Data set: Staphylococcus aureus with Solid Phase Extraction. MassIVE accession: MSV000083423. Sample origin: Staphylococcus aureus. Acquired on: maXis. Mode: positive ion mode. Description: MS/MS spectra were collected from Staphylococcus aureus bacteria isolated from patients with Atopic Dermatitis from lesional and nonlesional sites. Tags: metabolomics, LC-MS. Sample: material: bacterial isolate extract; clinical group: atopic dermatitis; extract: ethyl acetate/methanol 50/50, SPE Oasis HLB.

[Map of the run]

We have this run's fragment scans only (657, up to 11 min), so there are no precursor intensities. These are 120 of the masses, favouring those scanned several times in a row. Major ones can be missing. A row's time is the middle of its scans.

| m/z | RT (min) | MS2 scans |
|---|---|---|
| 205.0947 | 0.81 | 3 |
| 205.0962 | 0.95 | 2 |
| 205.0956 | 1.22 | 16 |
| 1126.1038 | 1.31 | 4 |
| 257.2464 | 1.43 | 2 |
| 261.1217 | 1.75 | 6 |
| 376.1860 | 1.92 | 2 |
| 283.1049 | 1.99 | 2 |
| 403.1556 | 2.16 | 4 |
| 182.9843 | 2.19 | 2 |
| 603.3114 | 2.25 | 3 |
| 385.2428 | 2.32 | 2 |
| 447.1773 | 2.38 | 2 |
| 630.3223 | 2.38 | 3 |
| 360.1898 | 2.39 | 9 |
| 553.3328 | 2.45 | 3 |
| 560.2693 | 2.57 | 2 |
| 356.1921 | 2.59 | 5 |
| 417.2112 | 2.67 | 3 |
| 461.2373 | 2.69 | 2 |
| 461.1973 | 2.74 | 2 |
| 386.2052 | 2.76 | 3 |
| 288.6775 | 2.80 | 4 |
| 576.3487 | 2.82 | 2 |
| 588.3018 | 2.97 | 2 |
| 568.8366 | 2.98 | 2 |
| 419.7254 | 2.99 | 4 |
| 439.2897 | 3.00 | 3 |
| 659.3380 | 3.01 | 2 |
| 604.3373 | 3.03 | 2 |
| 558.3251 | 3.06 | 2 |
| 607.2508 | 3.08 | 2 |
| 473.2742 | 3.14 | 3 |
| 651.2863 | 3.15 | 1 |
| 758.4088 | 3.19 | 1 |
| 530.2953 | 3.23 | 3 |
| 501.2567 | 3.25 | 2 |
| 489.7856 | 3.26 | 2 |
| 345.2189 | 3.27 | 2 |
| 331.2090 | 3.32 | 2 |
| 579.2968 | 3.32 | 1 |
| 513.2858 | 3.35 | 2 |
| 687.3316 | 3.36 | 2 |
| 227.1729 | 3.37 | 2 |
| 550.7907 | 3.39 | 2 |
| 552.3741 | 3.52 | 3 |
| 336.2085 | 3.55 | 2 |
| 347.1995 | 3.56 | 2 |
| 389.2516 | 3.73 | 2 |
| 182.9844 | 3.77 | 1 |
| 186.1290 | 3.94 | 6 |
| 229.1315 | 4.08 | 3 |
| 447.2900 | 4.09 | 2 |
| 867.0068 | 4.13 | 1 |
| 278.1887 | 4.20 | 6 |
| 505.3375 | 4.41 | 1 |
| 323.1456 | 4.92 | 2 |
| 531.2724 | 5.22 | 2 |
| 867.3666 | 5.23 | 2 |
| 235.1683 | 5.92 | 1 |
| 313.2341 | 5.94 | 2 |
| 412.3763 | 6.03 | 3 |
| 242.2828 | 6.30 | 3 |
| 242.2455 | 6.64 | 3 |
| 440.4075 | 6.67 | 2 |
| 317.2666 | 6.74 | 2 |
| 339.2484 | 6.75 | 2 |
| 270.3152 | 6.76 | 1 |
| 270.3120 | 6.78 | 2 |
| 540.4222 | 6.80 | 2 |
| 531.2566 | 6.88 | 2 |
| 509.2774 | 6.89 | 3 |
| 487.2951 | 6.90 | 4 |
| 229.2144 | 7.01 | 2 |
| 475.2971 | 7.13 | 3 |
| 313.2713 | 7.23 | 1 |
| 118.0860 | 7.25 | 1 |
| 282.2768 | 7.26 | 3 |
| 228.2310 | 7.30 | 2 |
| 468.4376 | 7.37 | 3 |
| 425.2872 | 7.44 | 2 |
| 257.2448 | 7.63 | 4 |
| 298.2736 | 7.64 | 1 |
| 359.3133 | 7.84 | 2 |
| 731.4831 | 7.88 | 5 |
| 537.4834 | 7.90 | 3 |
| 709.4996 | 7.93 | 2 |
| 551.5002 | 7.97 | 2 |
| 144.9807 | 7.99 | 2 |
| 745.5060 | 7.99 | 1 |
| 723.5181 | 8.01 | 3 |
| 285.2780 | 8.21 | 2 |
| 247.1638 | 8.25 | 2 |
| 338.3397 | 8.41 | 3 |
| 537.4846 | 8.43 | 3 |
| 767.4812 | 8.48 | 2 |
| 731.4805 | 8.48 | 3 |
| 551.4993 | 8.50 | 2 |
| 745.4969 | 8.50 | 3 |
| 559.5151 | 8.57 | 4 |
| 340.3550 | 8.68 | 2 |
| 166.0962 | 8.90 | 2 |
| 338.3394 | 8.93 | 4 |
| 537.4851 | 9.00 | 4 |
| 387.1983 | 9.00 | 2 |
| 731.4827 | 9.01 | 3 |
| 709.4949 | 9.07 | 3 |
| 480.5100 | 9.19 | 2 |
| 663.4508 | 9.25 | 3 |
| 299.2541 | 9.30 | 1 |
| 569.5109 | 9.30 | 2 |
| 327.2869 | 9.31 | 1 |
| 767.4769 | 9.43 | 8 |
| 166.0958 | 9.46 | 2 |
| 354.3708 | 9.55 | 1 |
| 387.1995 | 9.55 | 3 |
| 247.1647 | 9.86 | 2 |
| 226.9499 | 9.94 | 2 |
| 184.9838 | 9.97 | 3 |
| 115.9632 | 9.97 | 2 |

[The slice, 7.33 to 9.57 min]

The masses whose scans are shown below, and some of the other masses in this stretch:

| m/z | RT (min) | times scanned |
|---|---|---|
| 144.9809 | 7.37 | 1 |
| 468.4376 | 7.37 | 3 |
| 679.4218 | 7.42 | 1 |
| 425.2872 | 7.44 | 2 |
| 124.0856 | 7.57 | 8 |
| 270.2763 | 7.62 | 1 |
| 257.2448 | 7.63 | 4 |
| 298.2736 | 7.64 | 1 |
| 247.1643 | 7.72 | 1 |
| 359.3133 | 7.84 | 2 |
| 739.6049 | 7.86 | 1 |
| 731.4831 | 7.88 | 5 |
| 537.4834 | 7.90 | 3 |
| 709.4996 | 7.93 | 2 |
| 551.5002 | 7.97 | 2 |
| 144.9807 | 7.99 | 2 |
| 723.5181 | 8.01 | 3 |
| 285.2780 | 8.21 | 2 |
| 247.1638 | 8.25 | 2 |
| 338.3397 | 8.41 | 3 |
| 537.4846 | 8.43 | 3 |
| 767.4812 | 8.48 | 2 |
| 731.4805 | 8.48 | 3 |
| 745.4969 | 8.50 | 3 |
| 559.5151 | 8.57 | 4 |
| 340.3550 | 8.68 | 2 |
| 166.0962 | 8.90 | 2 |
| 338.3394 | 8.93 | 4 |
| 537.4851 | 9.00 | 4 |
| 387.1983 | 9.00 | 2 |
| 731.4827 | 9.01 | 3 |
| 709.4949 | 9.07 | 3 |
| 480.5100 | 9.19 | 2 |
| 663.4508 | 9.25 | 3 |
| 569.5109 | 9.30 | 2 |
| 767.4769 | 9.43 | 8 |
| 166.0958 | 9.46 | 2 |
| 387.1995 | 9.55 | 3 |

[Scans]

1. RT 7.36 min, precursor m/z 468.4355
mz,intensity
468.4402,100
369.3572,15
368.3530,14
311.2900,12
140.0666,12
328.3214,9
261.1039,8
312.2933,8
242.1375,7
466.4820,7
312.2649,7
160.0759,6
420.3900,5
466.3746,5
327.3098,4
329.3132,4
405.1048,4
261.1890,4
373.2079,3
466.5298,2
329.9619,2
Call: Tentative composition C29H58NO3+. This scan alone may not settle the call.

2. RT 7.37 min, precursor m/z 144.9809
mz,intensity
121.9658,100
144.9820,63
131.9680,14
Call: Tentative composition C5H2N2NaS+. This scan alone may not settle the call. Much of the strong signal is not assigned to this ion.

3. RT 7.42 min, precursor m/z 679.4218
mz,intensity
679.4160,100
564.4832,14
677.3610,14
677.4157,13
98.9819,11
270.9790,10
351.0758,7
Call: Tentative composition C39H60NaO8+. Another ion of the same compound would help confirm this.

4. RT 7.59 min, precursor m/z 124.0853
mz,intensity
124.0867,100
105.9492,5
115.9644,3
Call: Tentative composition C6H10N3+. This scan alone may not settle the call.

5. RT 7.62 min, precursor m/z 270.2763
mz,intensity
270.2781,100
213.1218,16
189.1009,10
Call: Tentative composition C17H36NO+. This scan alone may not settle the call.

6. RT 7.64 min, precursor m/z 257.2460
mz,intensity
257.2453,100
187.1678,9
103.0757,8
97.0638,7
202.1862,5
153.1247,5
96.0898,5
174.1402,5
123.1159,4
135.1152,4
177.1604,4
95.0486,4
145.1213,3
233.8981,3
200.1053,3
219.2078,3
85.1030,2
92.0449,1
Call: Tentative composition C16H33O2+.

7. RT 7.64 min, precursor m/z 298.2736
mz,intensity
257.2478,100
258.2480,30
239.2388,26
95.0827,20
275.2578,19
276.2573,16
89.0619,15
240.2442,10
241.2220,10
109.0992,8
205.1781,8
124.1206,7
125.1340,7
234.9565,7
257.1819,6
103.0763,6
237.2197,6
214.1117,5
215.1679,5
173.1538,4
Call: The ion is C18H36NO2+. This scan alone may not settle the call. (p = 0.91).
Peak assignments: 103.0763 C5H11O2+ loss of C13H25N | 109.0992 C8H13+ loss of C10H23NO2 | 237.2197 C16H29O+ loss of C2H7NO | 239.2388 C16H31O+ loss of C2H5NO | 257.2478 C16H33O2+ loss of C2H3N

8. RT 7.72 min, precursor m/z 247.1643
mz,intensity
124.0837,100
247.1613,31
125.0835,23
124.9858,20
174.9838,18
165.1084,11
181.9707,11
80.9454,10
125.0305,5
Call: The ion is C12H19N6+. This scan alone may not settle the call. Much of the strong signal is not assigned to this ion.

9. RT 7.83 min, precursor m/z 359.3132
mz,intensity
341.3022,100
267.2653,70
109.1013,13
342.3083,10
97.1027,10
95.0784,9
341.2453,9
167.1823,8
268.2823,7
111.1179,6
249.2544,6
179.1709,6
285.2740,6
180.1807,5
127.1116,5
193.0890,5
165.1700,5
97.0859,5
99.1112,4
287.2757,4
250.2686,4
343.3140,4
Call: A weak lead: MG 18:0, C21H42O4, [M+H]+. This scan alone may not settle the call. (p = 0.60).
Peak assignments: 109.1013 C8H13+ | 111.1179 C8H15+ | 127.1116 C8H15O+ | 249.2544 C18H33+ | 267.2653 C18H35O+ loss of C3H8O3 | 341.3022 C21H41O3+ loss of H2O

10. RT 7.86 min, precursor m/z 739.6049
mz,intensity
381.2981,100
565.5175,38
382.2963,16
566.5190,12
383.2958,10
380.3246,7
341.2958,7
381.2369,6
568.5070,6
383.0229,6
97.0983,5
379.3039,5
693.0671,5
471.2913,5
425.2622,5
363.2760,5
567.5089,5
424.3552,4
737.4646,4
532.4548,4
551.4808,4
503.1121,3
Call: Comes out with scan 9, and together they fit one molecule, C21H42O4, as [M+H]+ there and [2M+Na]+ here. The ion is then C42H84NaO8+.
Peak assignments: 363.2760 C19H39O6+ | 379.3039 C20H43O6+ | 383.2958 C26H39O2+ | 471.2913 C23H44NaO8+ | 567.5089 C39H67O2+

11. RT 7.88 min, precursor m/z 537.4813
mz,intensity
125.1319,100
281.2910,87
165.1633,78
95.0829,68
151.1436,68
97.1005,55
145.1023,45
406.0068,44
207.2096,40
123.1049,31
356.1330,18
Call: Fragments with one fitting formula: 125.1319 C9H17+, 97.1005 C7H13+.

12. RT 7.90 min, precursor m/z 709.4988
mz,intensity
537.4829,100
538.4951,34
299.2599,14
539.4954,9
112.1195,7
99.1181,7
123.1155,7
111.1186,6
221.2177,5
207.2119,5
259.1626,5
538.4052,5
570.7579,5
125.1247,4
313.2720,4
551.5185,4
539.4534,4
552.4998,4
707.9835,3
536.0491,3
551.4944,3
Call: Likely formula C37H73O10P ([M+H]+, ion C37H74O10P+). (p = 0.77).
Peak assignments: 99.1181 C7H15+ | 123.1155 C9H15+ | 207.2119 C15H27+ | 299.2599 C18H35O3+

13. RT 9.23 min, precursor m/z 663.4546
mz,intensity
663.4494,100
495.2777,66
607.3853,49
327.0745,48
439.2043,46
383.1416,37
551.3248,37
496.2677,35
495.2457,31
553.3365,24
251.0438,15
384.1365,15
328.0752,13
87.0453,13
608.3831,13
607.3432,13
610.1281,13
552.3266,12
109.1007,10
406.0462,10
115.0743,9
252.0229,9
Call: The ion is C42H64O4P+. (p = 0.92). Likely class: Organic phosphoric acids and derivatives.
Peak assignments: 109.1007 C8H13+ | 251.0438 C12H12O4P+ | 327.0745 C18H16O4P+ | 383.1416 C22H24O4P+ | 439.2043 C26H32O4P+ | 551.3248 C34H48O4P+ loss of C8H16 | 553.3365 C34H50O4P+ loss of C8H14 | 607.3853 C38H56O4P+ loss of C4H8 | 663.4494 precursor

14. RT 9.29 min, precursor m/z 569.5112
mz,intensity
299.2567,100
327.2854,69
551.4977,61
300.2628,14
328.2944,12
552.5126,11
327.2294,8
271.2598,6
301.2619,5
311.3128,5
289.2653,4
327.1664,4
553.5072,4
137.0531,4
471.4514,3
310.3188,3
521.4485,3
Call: Tentative composition C35H69O5+.
Peak assignments: 271.2598 C17H35O2+ | 299.2567 C18H35O3+ | 327.2854 C20H39O3+ | 551.4977 C35H67O4+ loss of H2O

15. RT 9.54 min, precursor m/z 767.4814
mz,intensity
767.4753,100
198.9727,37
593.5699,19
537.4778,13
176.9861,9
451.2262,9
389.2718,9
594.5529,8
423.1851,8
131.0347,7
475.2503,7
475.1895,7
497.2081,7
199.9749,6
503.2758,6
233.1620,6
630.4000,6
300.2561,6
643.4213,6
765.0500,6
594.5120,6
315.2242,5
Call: Tentative composition C40H73NaO10P+.

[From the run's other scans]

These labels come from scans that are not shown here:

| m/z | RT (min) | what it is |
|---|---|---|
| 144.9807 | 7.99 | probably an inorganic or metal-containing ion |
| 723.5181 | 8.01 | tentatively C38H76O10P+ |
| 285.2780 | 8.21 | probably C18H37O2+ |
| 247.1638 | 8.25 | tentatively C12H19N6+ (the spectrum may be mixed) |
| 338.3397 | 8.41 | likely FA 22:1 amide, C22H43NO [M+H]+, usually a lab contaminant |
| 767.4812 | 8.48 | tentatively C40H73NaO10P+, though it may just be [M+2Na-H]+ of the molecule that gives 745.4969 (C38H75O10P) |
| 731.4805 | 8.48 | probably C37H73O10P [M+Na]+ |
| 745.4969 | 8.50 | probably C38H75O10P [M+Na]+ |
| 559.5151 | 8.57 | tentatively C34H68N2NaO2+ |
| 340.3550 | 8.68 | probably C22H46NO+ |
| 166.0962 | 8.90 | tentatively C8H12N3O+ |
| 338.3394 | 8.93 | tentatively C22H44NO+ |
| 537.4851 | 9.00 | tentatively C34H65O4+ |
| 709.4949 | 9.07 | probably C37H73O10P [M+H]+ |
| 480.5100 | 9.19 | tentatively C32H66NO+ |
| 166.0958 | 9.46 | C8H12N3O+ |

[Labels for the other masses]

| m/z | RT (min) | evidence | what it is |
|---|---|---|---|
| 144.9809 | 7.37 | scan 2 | tentatively C5H2N2NaS+ (the spectrum may be mixed) |
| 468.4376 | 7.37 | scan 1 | tentatively C29H58NO3+ |
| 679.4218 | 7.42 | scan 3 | tentatively C39H60NaO8+ |
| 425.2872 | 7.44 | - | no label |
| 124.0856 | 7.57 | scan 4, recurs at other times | tentatively C6H10N3+ (perhaps background, or a peak's tail) |
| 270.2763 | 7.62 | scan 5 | tentatively C17H36NO+ |
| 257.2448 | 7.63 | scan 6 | tentatively C16H33O2+ |
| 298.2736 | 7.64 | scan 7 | probably C18H36NO2+ |
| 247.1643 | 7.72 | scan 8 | probably C12H19N6+ (the spectrum may be mixed) |
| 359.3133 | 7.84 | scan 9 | tentatively MG 18:0, C21H42O4 [M+H]+ |
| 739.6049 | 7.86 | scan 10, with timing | probably [2M+Na]+ of the molecule that gives 359.3133 (tentatively MG 18:0) |
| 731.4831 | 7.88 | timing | probably [M+Na]+ of the molecule that gives 709.4996 (C37H73O10P) |
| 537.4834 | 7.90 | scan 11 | no label |
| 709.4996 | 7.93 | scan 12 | probably C37H73O10P [M+H]+ |
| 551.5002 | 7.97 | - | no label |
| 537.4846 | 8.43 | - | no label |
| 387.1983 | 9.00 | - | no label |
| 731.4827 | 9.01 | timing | probably [M+Na]+ of the molecule that gives 709.4949 (C37H73O10P) |
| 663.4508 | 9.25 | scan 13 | C42H64O4P+ |
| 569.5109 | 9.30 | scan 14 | tentatively C35H69O5+ |
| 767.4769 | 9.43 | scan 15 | tentatively C40H73NaO10P+ |
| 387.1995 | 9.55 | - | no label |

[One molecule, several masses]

- At 7.84 min, 2 masses probably come from one molecule, tentatively MG 18:0 (C21H42O4): 359.3133 [M+H]+ and 739.6049 [2M+Na]+.
- At 7.93 min, 2 masses probably come from one molecule, C37H73O10P: 709.4996 [M+H]+ and 731.4831 [M+Na]+.
- At 9.07 min, 2 masses probably come from one molecule, C37H73O10P: 709.4949 [M+H]+ and 731.4827 [M+Na]+.